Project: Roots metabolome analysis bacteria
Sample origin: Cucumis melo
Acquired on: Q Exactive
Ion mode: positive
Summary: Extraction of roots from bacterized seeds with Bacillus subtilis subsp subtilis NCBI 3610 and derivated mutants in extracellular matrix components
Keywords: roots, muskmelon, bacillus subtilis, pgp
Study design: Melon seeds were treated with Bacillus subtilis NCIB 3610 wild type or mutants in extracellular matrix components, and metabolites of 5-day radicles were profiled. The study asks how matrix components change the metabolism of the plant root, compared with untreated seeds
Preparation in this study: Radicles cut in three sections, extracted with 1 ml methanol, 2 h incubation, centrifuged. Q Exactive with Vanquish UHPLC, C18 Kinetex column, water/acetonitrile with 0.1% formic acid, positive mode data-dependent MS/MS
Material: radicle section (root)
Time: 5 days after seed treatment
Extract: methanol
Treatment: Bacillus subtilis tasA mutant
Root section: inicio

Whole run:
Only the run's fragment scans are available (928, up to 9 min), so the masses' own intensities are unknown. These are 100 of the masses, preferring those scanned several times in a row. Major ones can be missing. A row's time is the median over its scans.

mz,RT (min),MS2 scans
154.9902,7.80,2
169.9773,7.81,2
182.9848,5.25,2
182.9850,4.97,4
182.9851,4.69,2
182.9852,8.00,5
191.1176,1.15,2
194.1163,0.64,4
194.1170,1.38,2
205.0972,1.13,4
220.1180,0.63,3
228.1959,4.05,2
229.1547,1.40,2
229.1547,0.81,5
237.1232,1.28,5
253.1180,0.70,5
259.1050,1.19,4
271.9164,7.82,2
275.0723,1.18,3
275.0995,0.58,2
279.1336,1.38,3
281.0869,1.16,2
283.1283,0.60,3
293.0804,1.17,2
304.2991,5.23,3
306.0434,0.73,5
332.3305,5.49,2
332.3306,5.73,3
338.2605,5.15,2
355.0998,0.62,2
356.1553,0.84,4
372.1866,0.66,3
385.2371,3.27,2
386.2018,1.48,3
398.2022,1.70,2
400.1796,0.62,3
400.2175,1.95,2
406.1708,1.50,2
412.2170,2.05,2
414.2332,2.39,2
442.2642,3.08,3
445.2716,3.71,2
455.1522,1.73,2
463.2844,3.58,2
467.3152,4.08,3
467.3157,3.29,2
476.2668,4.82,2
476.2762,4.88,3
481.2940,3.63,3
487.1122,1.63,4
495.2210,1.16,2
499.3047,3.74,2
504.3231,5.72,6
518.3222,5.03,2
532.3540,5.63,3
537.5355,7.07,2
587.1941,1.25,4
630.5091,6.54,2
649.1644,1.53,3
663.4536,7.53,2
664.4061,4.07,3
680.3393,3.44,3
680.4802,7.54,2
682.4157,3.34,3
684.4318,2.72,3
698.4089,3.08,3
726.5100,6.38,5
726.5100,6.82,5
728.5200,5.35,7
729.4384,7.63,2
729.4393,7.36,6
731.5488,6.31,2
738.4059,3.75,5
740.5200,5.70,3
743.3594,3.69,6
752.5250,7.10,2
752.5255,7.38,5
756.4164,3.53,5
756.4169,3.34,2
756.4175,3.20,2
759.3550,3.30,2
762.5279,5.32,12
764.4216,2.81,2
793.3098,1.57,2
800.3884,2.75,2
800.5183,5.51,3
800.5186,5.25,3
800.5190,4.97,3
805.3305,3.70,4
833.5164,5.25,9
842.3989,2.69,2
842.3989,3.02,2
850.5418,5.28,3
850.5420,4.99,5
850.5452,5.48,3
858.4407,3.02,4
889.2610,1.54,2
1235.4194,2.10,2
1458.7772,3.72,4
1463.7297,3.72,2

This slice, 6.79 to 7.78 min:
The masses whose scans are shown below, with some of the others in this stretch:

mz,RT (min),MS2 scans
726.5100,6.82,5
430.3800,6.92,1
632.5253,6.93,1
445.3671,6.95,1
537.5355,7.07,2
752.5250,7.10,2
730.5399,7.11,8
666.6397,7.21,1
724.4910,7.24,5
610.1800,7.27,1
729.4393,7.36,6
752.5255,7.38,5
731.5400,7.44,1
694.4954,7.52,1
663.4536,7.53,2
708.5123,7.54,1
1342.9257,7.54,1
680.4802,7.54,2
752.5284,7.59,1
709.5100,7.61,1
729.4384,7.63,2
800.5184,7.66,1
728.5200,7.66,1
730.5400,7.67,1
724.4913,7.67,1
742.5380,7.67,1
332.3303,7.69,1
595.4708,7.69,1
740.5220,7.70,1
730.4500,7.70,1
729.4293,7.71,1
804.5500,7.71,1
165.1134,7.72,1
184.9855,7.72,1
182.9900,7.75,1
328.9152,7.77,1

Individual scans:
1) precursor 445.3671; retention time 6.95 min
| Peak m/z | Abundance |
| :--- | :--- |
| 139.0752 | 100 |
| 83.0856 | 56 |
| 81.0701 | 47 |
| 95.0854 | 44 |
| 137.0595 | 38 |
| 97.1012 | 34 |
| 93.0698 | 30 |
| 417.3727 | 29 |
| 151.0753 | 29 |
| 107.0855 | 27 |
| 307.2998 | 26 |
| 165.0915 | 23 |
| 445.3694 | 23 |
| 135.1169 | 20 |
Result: Ion formula C29H49O3+; adduct and structure open. Confidence 0.98.
Assigned peaks:
- 81.0701 C6H9+
- 83.0856 C6H11+
- 93.0698 C7H9+
- 95.0854 C7H11+
- 97.1012 C7H13+
- 107.0855 C8H11+
- 135.1169 C10H15+
- 137.0595 C8H9O2+
- 139.0752 C8H11O2+
- 151.0753 C9H11O2+
- 165.0915 C10H13O2+
- 307.2998 C21H39O+ (C8H10O2 lost)
- 417.3727 C28H49O2+ (CO lost)
- 445.3694 precursor

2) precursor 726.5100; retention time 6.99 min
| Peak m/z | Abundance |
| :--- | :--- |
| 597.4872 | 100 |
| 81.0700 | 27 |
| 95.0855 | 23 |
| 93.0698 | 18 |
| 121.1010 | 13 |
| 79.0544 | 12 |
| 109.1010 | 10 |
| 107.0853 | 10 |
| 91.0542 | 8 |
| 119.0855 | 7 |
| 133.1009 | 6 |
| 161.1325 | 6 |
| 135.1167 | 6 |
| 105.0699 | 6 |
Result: [M+NH4]+ of C40H69O8P; a weak lead is CCC=CCC=CCC=CCCCCCCCC(=O)OC(COC(=O)CCCCCCCC=CCC=CCCCCC)COP(=O)(O)OC or something close to it. Confidence 0.66. Class: Glycerophospholipids.
Assigned peaks:
- 79.0544 C6H7+
- 81.0700 C6H9+
- 91.0542 C7H7+
- 93.0698 C7H9+
- 95.0855 C7H11+
- 105.0699 C8H9+
- 107.0853 C8H11+
- 109.1010 C8H13+
- 119.0855 C9H11+
- 121.1010 C9H13+
- 133.1009 C10H13+
- 135.1167 C10H15+
- 161.1325 C12H17+

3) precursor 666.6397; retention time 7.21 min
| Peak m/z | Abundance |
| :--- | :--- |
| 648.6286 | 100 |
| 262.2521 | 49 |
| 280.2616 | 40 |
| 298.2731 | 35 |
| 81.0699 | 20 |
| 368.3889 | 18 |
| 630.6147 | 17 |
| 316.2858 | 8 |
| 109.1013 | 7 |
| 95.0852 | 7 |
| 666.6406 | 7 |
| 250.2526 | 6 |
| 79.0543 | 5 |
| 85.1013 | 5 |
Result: Likely formula C42H83NO4 ([M+H]+, ion C42H84NO4+). Confidence 0.96.
Assigned peaks:
- 79.0543 C6H7+
- 81.0699 C6H9+
- 85.1013 C6H13+
- 95.0852 C7H11+
- 109.1013 C8H13+
- 250.2526 C17H32N+
- 262.2521 C18H32N+
- 298.2731 C18H36NO2+
- 368.3889 C24H50NO+
- 648.6286 C42H82NO3+ (H2O lost)
- 666.6406 precursor

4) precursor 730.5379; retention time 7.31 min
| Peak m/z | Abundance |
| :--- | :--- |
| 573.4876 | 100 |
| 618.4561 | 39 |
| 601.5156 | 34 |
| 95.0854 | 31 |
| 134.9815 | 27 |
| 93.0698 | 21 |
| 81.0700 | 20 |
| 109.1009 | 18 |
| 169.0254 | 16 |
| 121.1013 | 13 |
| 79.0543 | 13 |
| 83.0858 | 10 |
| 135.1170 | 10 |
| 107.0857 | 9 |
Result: Best ion formula, uncertain: C40H77NO8P+. Confidence 0.77.
Assigned peaks:
- 79.0543 C6H7+
- 81.0700 C6H9+
- 83.0858 C6H11+
- 93.0698 C7H9+
- 95.0854 C7H11+
- 107.0857 C8H11+
- 109.1009 C8H13+
- 121.1013 C9H13+
- 135.1170 C10H15+
- 169.0254 C4H10O5P+
- 573.4876 C37H65O4+

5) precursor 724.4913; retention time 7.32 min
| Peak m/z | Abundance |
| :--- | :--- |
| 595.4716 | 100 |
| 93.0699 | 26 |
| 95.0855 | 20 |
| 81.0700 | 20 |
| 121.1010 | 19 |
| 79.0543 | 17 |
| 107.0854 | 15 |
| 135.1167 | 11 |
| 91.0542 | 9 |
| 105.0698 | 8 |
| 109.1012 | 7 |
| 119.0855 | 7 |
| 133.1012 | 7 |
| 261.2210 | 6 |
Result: Best ion formula, uncertain: C40H71NO8P+. Confidence 0.86.
Assigned peaks:
- 79.0543 C6H7+
- 81.0700 C6H9+
- 91.0542 C7H7+
- 93.0699 C7H9+
- 95.0855 C7H11+
- 105.0698 C8H9+
- 107.0854 C8H11+
- 109.1012 C8H13+
- 119.0855 C9H11+
- 121.1010 C9H13+
- 133.1012 C10H13+
- 135.1167 C10H15+
- 261.2210 C18H29O+

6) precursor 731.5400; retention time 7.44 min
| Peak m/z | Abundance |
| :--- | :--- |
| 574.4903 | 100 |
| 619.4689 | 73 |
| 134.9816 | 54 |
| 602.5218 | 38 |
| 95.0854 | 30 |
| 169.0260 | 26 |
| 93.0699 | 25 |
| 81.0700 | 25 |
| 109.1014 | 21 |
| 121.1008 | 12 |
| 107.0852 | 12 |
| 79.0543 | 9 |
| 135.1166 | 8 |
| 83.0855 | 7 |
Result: Best ion formula, uncertain: C40H77NO8P+. The selected precursor is its M+1 isotope peak. Confidence 0.66.

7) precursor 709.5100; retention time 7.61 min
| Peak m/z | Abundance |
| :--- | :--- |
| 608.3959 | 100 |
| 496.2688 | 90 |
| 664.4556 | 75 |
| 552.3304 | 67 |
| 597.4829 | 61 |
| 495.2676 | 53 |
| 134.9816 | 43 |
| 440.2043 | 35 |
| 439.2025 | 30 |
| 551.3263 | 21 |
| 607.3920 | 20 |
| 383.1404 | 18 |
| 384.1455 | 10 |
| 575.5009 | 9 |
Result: No confident match or formula.

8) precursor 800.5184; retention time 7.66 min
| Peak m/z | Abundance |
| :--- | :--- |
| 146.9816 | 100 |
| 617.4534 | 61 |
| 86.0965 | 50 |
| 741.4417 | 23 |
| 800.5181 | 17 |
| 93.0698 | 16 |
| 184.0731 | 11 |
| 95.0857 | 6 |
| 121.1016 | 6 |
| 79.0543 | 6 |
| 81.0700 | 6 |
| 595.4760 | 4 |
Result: Likely formula C44H76NO8P ([M+Na]+, ion C44H76NNaO8P+). Confidence 0.95.
Assigned peaks:
- 79.0543 C6H7+
- 81.0700 C6H9+
- 86.0965 C5H12N+
- 93.0698 C7H9+
- 95.0857 C7H11+
- 121.1016 C9H13+
- 146.9816 C2H5NaO4P+
- 800.5181 precursor

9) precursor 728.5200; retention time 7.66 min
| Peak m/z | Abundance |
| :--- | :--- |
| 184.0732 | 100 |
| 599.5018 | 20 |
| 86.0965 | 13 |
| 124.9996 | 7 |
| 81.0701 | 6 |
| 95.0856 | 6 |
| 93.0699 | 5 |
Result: phosphatidylcholine; PC 32:3; C40H74NO8P; [M+H]+.
Assigned peaks:
- 81.0701 C6H9+
- 86.0965 C5H12N+
- 93.0699 C7H9+
- 95.0856 C7H11+
- 124.9996 C2H6O4P+
- 184.0732 C5H15NO4P+
- 599.5018 C39H67O4+

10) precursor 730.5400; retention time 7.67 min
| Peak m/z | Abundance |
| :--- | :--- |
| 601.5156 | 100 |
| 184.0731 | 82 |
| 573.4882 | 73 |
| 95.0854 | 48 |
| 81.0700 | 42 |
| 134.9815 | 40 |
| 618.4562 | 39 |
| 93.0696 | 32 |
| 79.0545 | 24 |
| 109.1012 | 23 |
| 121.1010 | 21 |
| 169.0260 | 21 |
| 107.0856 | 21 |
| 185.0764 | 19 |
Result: Lipid: PC 32:2 (C40H76NO8P, [M+H]+). Sum composition; the individual chains are not resolved.
Assigned peaks:
- 79.0545 C6H7+
- 81.0700 C6H9+
- 93.0696 C7H9+
- 95.0854 C7H11+
- 107.0856 C8H11+
- 109.1012 C8H13+
- 121.1010 C9H13+
- 169.0260 C4H10O5P+
- 184.0731 C5H15NO4P+
- 573.4882 C37H65O4+

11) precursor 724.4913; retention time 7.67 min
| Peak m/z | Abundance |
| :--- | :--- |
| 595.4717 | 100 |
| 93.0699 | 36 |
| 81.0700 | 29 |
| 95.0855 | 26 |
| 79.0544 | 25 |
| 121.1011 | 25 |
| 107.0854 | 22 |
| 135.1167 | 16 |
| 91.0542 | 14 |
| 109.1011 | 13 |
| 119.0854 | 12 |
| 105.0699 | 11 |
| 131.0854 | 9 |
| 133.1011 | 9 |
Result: Best ion formula, uncertain: C40H71NO8P+. Confidence 0.86.
Assigned peaks:
- 79.0544 C6H7+
- 81.0700 C6H9+
- 91.0542 C7H7+
- 93.0699 C7H9+
- 95.0855 C7H11+
- 105.0699 C8H9+
- 107.0854 C8H11+
- 109.1011 C8H13+
- 119.0854 C9H11+
- 121.1011 C9H13+
- 131.0854 C10H11+
- 133.1011 C10H13+
- 135.1167 C10H15+

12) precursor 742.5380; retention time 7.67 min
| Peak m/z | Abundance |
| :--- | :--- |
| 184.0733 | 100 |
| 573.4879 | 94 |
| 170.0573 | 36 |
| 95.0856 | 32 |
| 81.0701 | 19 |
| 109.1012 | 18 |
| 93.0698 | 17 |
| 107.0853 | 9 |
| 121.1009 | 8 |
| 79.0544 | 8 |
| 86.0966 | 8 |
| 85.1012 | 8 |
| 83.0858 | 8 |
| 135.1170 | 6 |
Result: Ion formula C41H77NO8P+; adduct and structure open. Confidence 0.92. Class: Glycerophospholipids.
Assigned peaks:
- 79.0544 C6H7+
- 81.0701 C6H9+
- 83.0858 C6H11+
- 85.1012 C6H13+
- 86.0966 C5H12N+
- 93.0698 C7H9+
- 95.0856 C7H11+
- 107.0853 C8H11+
- 109.1012 C8H13+
- 121.1009 C9H13+
- 135.1170 C10H15+
- 170.0573 C4H13NO4P+
- 184.0733 C5H15NO4P+
- 573.4879 C37H65O4+ (C4H12NO4P lost)

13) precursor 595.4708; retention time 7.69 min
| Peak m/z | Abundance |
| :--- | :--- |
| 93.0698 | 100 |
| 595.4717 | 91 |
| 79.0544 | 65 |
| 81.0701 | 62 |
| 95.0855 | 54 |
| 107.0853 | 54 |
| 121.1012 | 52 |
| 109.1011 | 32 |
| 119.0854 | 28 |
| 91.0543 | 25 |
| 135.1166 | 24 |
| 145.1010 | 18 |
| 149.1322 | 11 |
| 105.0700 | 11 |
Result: Ion formula C39H63O4+; adduct and structure open. Confidence 1.00. Class: Glycerolipids.
Assigned peaks:
- 79.0544 C6H7+
- 81.0701 C6H9+
- 91.0543 C7H7+
- 93.0698 C7H9+
- 95.0855 C7H11+
- 105.0700 C8H9+
- 107.0853 C8H11+
- 109.1011 C8H13+
- 119.0854 C9H11+
- 121.1012 C9H13+
- 135.1166 C10H15+
- 145.1010 C11H13+
- 149.1322 C11H17+
- 595.4717 precursor

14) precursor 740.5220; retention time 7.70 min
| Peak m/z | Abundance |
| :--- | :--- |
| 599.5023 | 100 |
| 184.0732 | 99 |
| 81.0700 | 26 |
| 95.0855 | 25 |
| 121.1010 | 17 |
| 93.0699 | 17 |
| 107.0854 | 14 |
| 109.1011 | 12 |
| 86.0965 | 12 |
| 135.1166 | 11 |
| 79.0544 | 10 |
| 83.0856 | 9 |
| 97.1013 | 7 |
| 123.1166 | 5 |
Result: Ion formula C41H75NO8P+; adduct and structure open. Confidence 1.00.
Assigned peaks:
- 79.0544 C6H7+
- 81.0700 C6H9+
- 83.0856 C6H11+
- 86.0965 C5H12N+
- 93.0699 C7H9+
- 95.0855 C7H11+
- 97.1013 C7H13+
- 107.0854 C8H11+
- 109.1011 C8H13+
- 121.1010 C9H13+
- 123.1166 C9H15+
- 135.1166 C10H15+
- 184.0732 C5H15NO4P+
- 599.5023 C39H67O4+ (C2H8NO4P lost)

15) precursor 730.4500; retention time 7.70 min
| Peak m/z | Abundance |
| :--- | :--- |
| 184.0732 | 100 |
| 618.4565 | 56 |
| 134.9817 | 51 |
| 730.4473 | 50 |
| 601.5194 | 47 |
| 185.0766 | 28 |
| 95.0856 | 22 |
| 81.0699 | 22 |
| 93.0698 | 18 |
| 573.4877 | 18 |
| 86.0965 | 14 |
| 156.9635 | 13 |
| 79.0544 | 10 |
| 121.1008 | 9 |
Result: By mass alone: 121.1008 C9H13+, 95.0856 C7H11+, 93.0698 C7H9+, 86.0965 C5H12N+, 81.0699 C6H9+, 79.0544 C6H7+.

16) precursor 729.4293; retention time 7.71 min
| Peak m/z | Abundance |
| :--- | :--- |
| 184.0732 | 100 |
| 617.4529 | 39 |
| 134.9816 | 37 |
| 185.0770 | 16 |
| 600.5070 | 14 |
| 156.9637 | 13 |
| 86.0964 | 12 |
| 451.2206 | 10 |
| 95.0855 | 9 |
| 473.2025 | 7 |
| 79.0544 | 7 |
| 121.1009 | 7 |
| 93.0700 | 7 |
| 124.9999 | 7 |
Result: By mass alone: 121.1009 C9H13+, 95.0855 C7H11+, 93.0700 C7H9+, 86.0964 C5H12N+, 79.0544 C6H7+.

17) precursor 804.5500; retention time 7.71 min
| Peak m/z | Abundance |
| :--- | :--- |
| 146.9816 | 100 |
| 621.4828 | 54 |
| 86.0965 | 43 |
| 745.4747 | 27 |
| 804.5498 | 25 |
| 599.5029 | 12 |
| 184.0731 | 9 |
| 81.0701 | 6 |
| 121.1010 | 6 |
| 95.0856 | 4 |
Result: Likely formula C44H80NO8P ([M+Na]+, ion C44H80NNaO8P+). Confidence 0.93. Class: Glycerophospholipids.
Assigned peaks:
- 81.0701 C6H9+
- 86.0965 C5H12N+
- 95.0856 C7H11+
- 121.1010 C9H13+
- 146.9816 C2H5NaO4P+
- 745.4747 C41H71NaO8P+ (C3H9N lost)
- 804.5498 precursor

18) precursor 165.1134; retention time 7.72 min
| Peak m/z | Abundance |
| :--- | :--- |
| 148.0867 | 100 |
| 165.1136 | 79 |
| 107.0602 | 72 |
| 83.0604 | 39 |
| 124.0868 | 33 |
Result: Ion formula C8H13N4+; adduct and structure open. Confidence 1.00.
Assigned peaks:
- 83.0604 C4H7N2+ (C4H6N2 lost)
- 107.0602 C6H7N2+ (C2H6N2 lost)
- 124.0868 C6H10N3+ (C2H3N lost)
- 148.0867 C8H10N3+ (NH3 lost)
- 165.1136 precursor

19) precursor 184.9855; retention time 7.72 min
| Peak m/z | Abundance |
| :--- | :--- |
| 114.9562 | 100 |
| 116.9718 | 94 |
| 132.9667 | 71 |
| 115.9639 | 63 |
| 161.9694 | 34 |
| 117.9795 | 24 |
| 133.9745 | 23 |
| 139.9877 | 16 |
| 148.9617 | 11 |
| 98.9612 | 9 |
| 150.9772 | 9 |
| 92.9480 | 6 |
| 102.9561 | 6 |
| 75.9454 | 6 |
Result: Reads as inorganic or metal-containing ion. Confidence 0.80.

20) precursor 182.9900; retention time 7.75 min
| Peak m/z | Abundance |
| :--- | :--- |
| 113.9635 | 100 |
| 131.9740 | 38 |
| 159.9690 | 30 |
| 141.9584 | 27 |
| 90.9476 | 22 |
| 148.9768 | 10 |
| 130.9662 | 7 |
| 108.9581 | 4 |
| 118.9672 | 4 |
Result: Reads as inorganic or metal-containing ion. Confidence 0.80.

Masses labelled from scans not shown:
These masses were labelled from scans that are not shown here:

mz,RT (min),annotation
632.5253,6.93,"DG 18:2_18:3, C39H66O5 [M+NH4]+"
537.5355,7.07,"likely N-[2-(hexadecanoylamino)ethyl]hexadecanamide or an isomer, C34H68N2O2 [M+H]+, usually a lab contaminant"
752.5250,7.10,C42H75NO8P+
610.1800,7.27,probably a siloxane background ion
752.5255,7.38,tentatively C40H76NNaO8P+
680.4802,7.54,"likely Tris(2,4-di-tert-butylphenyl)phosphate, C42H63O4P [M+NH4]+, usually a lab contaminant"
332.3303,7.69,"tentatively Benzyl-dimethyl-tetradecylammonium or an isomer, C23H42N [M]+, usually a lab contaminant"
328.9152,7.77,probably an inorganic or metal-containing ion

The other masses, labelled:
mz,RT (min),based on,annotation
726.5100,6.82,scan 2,"tentatively CCC=CCC=CCC=CCCCCCCCC(=O)OC(COC(=O)CCCCCCCC=CCC=CCCCCC)COP(=O)(O)OC or an isomer, C40H69O8P [M+NH4]+"
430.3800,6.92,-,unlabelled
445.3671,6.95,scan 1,C29H49O3+
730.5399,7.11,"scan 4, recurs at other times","tentatively C40H77NO8P+ (perhaps background, or a peak's tail)"
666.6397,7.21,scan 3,probably C42H83NO4 [M+H]+
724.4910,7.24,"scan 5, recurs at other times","tentatively C40H71NO8P+ (perhaps background, or a peak's tail)"
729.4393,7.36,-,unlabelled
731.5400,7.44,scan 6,perhaps an isotope peak of C40H77NO8P+
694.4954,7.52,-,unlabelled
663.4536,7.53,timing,"probably [M+H]+ of the molecule that gives 680.4802 (likely Tris(2,4-di-tert-butylphenyl)phosphate), usually a lab contaminant"
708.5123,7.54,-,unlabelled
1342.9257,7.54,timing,"probably [2M+NH4]+ of the molecule that gives 680.4802 (likely Tris(2,4-di-tert-butylphenyl)phosphate), usually a lab contaminant"
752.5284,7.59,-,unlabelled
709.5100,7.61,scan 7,unlabelled
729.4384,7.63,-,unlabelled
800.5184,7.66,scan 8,probably C44H76NO8P [M+Na]+
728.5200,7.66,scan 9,"PC 32:3, C40H74NO8P [M+H]+"
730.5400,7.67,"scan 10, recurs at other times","PC 32:2, C40H76NO8P [M+H]+ (perhaps background, or a peak's tail)"
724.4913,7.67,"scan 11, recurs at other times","tentatively C40H71NO8P+ (perhaps background, or a peak's tail)"
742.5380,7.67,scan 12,C41H77NO8P+
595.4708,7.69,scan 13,C39H63O4+
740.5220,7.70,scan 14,C41H75NO8P+
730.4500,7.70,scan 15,unlabelled
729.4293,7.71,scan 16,unlabelled
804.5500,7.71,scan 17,probably C44H80NO8P [M+Na]+
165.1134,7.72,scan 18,C8H13N4+
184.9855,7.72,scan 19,probably an inorganic or metal-containing ion
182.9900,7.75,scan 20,probably an inorganic or metal-containing ion

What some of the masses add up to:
- At 7.54 min, 3 masses probably come from one molecule, likely Tris(2,4-di-tert-butylphenyl)phosphate (C42H63O4P), usually a lab contaminant: 680.4802 [M+NH4]+, 663.4536 [M+H]+ and 1342.9257 [2M+NH4]+.